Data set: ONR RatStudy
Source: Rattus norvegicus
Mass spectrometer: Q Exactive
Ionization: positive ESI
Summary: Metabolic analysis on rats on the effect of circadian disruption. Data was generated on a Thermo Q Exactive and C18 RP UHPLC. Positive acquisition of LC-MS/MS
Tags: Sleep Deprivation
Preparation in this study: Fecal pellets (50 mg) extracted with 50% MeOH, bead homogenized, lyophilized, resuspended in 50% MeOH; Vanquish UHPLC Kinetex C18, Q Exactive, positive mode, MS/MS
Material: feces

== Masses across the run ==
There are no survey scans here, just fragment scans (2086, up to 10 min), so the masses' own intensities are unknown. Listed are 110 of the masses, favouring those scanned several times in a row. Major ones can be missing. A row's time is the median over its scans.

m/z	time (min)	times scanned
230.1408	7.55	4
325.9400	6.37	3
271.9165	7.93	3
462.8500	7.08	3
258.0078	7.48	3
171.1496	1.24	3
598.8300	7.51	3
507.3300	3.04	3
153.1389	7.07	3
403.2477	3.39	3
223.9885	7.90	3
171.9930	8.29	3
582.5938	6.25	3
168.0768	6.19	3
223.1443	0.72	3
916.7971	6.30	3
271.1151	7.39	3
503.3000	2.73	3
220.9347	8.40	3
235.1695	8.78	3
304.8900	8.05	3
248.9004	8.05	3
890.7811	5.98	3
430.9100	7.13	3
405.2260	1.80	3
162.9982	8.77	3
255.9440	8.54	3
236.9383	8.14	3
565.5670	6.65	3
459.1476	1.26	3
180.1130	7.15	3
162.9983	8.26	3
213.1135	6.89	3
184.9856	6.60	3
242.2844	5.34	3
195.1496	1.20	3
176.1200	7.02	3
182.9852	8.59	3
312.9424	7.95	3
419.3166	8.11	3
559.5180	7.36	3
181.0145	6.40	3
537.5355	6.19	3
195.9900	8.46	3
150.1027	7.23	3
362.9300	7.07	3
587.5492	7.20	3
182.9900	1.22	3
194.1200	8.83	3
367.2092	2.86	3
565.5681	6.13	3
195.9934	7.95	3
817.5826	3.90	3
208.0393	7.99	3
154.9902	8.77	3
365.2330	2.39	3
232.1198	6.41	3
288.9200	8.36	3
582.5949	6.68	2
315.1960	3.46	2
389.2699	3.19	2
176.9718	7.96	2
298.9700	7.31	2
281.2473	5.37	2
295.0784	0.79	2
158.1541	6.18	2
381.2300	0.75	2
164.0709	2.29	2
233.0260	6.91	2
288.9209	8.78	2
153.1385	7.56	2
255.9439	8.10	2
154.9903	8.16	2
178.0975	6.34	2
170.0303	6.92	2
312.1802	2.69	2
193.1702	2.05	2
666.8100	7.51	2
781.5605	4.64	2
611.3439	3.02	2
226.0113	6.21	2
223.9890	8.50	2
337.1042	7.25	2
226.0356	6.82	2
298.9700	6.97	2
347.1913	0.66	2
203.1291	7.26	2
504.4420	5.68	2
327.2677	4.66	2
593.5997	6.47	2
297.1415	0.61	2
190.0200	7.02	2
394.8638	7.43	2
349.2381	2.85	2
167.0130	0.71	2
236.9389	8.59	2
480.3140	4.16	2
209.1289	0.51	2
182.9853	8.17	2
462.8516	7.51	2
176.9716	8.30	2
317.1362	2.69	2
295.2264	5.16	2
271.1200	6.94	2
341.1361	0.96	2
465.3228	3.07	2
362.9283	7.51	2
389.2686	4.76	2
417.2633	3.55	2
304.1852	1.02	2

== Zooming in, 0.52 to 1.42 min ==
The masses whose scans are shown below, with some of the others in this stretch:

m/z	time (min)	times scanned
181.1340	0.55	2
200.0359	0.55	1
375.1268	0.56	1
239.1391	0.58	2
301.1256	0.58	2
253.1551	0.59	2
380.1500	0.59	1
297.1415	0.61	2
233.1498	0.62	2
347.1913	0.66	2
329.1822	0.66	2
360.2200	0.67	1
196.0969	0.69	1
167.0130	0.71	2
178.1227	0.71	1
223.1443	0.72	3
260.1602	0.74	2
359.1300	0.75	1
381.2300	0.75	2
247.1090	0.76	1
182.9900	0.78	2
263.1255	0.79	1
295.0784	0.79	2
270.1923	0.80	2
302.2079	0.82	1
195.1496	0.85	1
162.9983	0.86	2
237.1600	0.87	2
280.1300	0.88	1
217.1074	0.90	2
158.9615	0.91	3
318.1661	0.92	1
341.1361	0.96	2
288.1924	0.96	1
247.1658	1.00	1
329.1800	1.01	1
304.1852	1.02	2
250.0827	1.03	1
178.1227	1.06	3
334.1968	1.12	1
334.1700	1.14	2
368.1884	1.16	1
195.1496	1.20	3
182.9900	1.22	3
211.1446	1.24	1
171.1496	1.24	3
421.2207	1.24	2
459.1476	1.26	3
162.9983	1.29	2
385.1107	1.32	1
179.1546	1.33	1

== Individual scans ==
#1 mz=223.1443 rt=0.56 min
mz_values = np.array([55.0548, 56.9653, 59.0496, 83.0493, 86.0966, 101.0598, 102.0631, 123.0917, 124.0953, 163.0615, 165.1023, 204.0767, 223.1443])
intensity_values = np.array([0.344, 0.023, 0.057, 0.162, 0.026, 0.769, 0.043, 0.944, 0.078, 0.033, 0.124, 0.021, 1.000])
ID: Best ion formula, uncertain: C12H19N2O2+. Confidence 0.84.

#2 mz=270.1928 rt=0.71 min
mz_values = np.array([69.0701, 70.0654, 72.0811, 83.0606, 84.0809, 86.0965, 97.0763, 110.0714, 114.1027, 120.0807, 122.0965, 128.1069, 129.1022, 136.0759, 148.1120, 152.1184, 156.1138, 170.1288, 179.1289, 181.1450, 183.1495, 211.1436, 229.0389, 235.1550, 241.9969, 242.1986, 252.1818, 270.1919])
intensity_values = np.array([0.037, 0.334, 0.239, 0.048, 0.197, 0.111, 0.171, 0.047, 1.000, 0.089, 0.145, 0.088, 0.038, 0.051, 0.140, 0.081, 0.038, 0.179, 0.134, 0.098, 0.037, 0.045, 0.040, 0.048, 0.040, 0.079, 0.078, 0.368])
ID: Mass differences fit C3H9NO2 to 179.1289. Best ion formula, uncertain: C12H24N5O2+. Confidence 0.77. Likely class: Carboxylic acids and derivatives. A better scan would help confirm this.

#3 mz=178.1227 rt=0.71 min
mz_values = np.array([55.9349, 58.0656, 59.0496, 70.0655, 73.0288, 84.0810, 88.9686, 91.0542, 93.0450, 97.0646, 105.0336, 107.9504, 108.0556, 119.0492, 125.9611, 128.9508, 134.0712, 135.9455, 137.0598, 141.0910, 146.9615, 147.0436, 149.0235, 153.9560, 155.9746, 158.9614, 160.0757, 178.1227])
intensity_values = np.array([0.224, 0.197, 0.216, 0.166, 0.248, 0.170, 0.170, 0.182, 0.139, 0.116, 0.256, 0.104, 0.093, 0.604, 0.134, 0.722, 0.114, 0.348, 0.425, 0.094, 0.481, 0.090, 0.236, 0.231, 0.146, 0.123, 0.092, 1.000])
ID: Mass differences fit C3H9N to 119.0492. The ion is C11H16NO+. A better scan would help confirm this. Some main peaks are unassigned, so the spectrum may be mixed.

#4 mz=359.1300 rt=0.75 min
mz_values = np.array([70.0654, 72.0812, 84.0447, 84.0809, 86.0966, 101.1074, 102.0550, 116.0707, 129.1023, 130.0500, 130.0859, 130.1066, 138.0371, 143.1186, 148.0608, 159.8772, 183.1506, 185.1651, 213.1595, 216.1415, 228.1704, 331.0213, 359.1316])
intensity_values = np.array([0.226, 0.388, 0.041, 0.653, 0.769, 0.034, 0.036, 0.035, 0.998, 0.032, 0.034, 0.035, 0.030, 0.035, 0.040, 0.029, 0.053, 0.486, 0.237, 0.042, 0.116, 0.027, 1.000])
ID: Low-mass fragments fit 86.0966 C5H12N+, 84.0809 C5H10N+, 72.0812 C4H10N+, 70.0654 C4H8N+. Commonly read as 86.0966 (leucine or isoleucine immonium), 84.0809 (lysine or pipecolate immonium), 70.0654 (proline immonium), though other structures fit. Ranked ion formulas (unconfirmed): C12H27N2O6S2+, score 0.10. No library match.

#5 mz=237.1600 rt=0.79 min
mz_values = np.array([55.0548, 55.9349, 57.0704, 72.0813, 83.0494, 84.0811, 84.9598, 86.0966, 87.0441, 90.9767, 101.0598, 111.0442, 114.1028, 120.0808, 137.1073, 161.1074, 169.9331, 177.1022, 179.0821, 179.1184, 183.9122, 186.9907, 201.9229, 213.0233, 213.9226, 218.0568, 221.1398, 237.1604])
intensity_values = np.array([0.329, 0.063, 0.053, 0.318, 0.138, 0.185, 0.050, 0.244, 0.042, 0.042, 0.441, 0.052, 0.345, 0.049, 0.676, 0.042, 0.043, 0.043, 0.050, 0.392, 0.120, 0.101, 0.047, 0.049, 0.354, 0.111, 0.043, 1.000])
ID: Likely formula C13H20N2O2 ([M+H]+, ion C13H21N2O2+). Confidence 0.72.

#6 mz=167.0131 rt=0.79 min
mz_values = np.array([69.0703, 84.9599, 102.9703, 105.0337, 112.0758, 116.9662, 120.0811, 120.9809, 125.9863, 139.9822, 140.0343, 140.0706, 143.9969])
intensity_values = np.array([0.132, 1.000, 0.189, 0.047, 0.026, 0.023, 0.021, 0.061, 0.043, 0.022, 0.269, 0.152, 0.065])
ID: Probably not a sample metabolite as such: calcium adduct ion, CaC5H7N2O2+. Confidence 0.86.

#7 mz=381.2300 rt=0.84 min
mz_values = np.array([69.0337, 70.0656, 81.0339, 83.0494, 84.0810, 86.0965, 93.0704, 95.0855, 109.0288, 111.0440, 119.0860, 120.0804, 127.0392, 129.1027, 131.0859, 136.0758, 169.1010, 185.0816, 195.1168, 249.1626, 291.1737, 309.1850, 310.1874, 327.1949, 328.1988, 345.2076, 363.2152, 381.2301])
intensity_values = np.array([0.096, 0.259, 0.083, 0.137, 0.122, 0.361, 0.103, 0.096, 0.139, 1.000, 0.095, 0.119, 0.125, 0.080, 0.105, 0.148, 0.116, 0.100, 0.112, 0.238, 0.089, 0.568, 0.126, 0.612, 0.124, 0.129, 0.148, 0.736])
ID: Mass differences fit 2 H2O to 345.2076. Low-mass fragments fit 109.0288 C6H5O2+, 86.0965 C5H12N+, 84.0810 C5H10N+, 83.0494 C5H7O+, 70.0656 C4H8N+. Commonly read as 86.0965 (leucine or isoleucine immonium), 70.0656 (proline immonium), though other structures fit. No formula scored well. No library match.

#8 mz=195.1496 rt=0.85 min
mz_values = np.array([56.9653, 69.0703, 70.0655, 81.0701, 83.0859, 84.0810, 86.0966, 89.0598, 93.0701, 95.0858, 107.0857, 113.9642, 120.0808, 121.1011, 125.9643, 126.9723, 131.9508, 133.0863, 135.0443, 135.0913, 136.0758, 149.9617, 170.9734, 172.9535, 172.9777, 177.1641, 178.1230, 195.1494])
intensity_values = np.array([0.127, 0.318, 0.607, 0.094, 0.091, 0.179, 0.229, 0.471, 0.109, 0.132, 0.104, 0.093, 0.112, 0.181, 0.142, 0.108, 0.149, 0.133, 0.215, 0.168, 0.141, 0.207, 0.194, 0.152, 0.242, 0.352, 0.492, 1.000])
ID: Mass differences fit NH3 to 178.1230, C3H9N to 136.0758. Likely formula C11H15NO ([M+NH4]+, ion C11H19N2O+). A better scan would help confirm this. Confidence 0.81.

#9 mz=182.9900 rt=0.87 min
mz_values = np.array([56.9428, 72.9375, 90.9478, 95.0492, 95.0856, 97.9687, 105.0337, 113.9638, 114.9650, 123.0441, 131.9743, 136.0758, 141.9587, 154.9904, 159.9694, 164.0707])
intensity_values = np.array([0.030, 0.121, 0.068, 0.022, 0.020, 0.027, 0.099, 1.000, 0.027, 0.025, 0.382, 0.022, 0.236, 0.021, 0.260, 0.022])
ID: Likely inorganic or metal-containing ion. Confidence 0.80.

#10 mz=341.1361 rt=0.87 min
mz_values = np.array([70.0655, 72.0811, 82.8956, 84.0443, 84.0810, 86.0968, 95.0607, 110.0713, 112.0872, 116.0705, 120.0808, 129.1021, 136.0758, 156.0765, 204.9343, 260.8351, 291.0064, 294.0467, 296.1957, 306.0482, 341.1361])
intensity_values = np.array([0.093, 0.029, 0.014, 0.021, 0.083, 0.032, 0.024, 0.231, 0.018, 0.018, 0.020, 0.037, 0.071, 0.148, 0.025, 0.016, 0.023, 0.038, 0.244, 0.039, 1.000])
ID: Low-mass fragments fit 156.0765 C6H10N3O2+, 86.0968 C5H12N+, 84.0810 C5H10N+, 72.0811 C4H10N+, 70.0655 C4H8N+. Commonly read as 84.0810 (lysine or pipecolate immonium), 70.0655 (proline immonium), though other structures fit. No formula scored well. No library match.

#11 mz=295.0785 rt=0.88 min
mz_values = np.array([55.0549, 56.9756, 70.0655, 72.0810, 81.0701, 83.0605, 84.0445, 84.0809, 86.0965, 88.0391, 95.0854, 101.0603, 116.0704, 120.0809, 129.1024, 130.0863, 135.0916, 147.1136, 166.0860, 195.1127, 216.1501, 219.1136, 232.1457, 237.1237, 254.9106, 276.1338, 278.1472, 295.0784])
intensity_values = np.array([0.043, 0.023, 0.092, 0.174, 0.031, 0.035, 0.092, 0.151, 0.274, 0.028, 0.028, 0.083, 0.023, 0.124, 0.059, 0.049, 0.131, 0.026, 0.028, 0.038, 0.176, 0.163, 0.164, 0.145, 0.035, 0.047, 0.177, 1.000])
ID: Best ion formula, uncertain: C10H19N2O4S2+. This spectrum alone may not be enough to confirm it. Confidence 0.55.
Possible structures for C10H18N2O4S2 [M+H]+ (probability): CCC(C)C1=NC(C(=O)NCCS(=O)(=O)O)CS1, p=21%; not listed, p=79%

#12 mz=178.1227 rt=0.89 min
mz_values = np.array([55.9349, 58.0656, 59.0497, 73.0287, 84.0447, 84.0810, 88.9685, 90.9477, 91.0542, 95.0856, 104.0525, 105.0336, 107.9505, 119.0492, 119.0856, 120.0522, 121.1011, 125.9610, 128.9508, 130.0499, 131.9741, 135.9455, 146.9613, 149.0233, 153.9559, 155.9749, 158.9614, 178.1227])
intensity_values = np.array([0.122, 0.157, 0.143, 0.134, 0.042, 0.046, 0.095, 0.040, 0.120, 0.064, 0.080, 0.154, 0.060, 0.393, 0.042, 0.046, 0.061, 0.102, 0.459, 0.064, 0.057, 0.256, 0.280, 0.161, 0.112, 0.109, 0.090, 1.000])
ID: Mass differences fit C3H9N to 119.0492. The ion is C11H16NO+.

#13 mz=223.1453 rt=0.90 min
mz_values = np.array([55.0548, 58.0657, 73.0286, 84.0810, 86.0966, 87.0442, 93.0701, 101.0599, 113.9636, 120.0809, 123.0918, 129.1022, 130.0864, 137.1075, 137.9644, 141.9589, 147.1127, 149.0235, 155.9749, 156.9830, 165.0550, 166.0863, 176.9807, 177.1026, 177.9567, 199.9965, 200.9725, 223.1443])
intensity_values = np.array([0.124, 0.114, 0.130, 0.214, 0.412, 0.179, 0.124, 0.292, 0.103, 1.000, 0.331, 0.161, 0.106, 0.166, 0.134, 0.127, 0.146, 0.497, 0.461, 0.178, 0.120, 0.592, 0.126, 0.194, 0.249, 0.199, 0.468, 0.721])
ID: Mass differences fit C2H6O to 177.1026. Best ion formula, uncertain: C12H19N2O2+. A better scan would help confirm this. Confidence 0.86.

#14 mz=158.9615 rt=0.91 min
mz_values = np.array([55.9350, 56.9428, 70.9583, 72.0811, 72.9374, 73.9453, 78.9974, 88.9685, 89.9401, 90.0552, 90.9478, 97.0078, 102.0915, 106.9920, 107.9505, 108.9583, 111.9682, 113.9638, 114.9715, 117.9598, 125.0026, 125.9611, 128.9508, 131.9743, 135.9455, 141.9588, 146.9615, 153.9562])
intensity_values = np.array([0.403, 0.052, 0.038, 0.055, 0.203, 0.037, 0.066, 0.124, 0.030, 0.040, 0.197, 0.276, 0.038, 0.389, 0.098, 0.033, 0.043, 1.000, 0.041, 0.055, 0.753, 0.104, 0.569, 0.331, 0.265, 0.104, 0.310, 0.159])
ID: Likely salt cluster ion. Confidence 0.80.

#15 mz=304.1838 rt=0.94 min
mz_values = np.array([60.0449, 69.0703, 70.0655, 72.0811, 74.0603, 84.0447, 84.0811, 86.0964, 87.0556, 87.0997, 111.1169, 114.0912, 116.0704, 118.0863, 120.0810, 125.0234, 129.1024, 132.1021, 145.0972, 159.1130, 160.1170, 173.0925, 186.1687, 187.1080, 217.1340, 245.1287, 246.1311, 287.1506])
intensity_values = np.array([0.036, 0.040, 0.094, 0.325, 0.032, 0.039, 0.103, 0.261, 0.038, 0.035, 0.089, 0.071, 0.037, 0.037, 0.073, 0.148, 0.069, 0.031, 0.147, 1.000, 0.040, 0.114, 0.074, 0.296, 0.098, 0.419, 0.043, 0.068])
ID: Low-mass fragments fit 111.1169 C8H15+, 86.0964 C5H12N+, 84.0811 C5H10N+, 72.0811 C4H10N+, 70.0655 C4H8N+. Commonly read as 86.0964 (leucine or isoleucine immonium), though other structures fit. No formula scored well. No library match.

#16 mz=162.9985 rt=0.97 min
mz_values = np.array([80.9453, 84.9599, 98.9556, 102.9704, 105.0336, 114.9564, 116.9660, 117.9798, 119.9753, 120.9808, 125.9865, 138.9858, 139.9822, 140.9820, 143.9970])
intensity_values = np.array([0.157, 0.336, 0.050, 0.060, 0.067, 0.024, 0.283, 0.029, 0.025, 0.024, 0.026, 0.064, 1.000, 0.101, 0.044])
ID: Likely inorganic or metal-containing ion. Confidence 0.80.

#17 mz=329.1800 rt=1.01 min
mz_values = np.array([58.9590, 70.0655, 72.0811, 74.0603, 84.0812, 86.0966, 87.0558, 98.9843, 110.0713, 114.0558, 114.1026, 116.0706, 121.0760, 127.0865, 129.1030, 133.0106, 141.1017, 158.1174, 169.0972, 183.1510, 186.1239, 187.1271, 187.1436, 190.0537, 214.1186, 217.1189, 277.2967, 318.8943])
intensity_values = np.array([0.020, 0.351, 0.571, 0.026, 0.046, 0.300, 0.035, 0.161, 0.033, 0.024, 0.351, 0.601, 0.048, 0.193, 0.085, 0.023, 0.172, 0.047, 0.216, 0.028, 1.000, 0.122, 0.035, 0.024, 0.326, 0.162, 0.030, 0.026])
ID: Tentatively Asn-Val-Pro, CC(C)C(NC(=O)C(N)CC(N)=O)C(=O)N1CCCC1C(=O)O or a related isomer (C14H24N4O5, [M+H]+). Confidence 0.69. Likely class: Carboxylic acids and derivatives.

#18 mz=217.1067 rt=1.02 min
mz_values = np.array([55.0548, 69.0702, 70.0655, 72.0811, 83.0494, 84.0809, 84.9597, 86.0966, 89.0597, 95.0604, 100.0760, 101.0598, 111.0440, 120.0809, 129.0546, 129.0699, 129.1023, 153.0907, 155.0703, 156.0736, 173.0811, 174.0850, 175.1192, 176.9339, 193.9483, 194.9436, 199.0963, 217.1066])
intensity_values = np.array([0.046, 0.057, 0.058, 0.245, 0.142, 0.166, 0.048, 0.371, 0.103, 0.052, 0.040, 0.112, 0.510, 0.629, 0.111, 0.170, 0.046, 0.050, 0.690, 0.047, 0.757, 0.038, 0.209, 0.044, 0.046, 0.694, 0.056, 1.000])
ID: Low-mass fragments fit 120.0809 C8H10N+, 89.0597 C4H9O2+, 86.0966 C5H12N+, 84.0809 C5H10N+, 72.0811 C4H10N+. Commonly read as 120.0809 (phenylalanine immonium), 86.0966 (leucine or isoleucine immonium), 84.0809 (lysine or pipecolate immonium), though other structures fit. No formula scored well. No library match.

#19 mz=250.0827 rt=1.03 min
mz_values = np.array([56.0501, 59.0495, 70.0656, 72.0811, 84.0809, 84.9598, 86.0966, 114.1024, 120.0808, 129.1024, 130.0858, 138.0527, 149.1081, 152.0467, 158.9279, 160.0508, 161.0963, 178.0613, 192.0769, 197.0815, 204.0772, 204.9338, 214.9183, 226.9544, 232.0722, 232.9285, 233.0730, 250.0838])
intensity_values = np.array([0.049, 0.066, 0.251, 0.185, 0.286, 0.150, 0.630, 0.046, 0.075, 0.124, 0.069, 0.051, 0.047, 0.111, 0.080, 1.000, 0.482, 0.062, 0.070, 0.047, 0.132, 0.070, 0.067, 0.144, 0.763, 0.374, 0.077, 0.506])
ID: Mass differences fit H2O to 232.0722, CH2O2 to 204.0772. Best ion formula, uncertain: C11H12N3O4+. A better scan would help confirm this.

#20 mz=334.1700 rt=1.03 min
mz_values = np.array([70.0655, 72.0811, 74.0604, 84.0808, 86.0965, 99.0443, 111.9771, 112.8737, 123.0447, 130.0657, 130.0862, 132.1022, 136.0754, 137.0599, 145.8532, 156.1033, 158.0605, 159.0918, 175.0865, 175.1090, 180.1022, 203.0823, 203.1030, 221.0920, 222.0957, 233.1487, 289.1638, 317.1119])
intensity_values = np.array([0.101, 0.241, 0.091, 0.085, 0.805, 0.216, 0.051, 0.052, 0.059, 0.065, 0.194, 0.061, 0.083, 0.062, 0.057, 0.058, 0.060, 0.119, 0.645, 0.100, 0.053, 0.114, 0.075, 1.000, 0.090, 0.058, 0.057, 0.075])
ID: Low-mass fragments fit 159.0918 C10H11N2+, 86.0965 C5H12N+, 74.0604 C3H8NO+, 72.0811 C4H10N+, 70.0655 C4H8N+. Commonly read as 86.0965 (leucine or isoleucine immonium), though other structures fit. No formula scored well. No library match.

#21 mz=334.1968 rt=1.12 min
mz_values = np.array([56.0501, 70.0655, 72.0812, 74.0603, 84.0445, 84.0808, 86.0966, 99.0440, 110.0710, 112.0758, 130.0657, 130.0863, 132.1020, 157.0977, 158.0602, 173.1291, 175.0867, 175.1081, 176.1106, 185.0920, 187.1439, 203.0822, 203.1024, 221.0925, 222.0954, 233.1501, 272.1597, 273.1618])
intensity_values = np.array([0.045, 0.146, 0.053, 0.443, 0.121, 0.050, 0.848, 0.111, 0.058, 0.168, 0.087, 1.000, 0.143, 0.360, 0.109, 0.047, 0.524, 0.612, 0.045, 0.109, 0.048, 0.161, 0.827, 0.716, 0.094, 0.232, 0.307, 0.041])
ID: Tentatively Thr-Thr-Leu, CC(C)CC(NC(=O)C(NC(=O)C(N)C(C)O)C(C)O)C(=O)O or a related isomer (C14H27N3O6, [M+H]+). Confidence 0.51.
Possible structures for C14H27N3O6 [M+H]+ (probability): Thr-Thr-Leu, CC(C)CC(NC(=O)C(NC(=O)C(N)C(C)O)C(C)O)C(=O)O, p=19%; Thr-Thr-Ile, CCC(C)C(NC(=O)C(NC(=O)C(N)C(C)O)C(C)O)C(=O)O, p=7%; not listed, p=74%

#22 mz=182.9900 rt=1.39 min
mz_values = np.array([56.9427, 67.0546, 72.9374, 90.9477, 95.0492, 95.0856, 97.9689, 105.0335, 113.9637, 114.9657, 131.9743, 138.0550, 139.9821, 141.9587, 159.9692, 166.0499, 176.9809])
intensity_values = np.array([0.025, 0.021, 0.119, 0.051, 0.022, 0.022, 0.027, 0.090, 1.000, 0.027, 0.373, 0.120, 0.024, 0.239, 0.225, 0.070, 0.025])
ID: Likely inorganic or metal-containing ion. Confidence 0.80.

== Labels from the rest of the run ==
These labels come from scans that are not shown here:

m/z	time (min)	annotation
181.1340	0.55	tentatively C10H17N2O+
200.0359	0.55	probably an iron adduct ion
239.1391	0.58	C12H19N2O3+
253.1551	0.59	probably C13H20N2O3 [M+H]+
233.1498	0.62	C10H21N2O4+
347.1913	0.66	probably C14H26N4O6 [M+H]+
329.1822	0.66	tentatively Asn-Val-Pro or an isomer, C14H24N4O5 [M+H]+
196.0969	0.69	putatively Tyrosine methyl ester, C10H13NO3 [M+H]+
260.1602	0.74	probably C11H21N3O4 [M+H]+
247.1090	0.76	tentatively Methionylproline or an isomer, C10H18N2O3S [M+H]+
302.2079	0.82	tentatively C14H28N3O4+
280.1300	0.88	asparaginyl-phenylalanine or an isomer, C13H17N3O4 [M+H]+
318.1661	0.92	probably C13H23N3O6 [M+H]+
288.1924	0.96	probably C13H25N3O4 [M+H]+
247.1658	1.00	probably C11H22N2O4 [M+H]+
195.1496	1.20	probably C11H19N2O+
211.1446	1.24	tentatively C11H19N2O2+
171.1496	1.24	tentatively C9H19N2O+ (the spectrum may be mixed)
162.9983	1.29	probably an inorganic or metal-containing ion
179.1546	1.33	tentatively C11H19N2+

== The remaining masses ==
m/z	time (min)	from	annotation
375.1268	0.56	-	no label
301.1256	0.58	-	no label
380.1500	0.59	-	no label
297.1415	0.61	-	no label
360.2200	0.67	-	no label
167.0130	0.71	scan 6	probably a calcium adduct ion
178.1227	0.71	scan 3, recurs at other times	probably C11H16NO+ (the spectrum may be mixed) (perhaps background, or a peak's tail)
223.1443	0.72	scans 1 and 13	tentatively C12H19N2O2+
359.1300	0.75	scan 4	no label
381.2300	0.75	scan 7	no label
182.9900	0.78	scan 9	probably an inorganic or metal-containing ion
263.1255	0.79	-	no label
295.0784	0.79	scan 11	tentatively C10H19N2O4S2+
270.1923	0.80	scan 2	tentatively C12H24N5O2+
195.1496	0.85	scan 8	probably C11H15NO [M+NH4]+
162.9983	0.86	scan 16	probably an inorganic or metal-containing ion
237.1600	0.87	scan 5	probably C13H20N2O2 [M+H]+
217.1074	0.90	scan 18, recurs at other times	no label (perhaps background, or a peak's tail)
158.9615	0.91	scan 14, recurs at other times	probably a salt cluster ion (perhaps background, or a peak's tail)
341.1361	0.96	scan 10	no label
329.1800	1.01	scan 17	tentatively Asn-Val-Pro or an isomer, C14H24N4O5 [M+H]+
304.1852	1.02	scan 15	no label
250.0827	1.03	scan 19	tentatively C11H12N3O4+
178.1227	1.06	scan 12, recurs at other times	probably C11H16NO+ (perhaps background, or a peak's tail)
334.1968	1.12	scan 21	tentatively Thr-Thr-Leu or an isomer, C14H27N3O6 [M+H]+
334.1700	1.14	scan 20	no label
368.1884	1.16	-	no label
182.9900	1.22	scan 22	probably an inorganic or metal-containing ion
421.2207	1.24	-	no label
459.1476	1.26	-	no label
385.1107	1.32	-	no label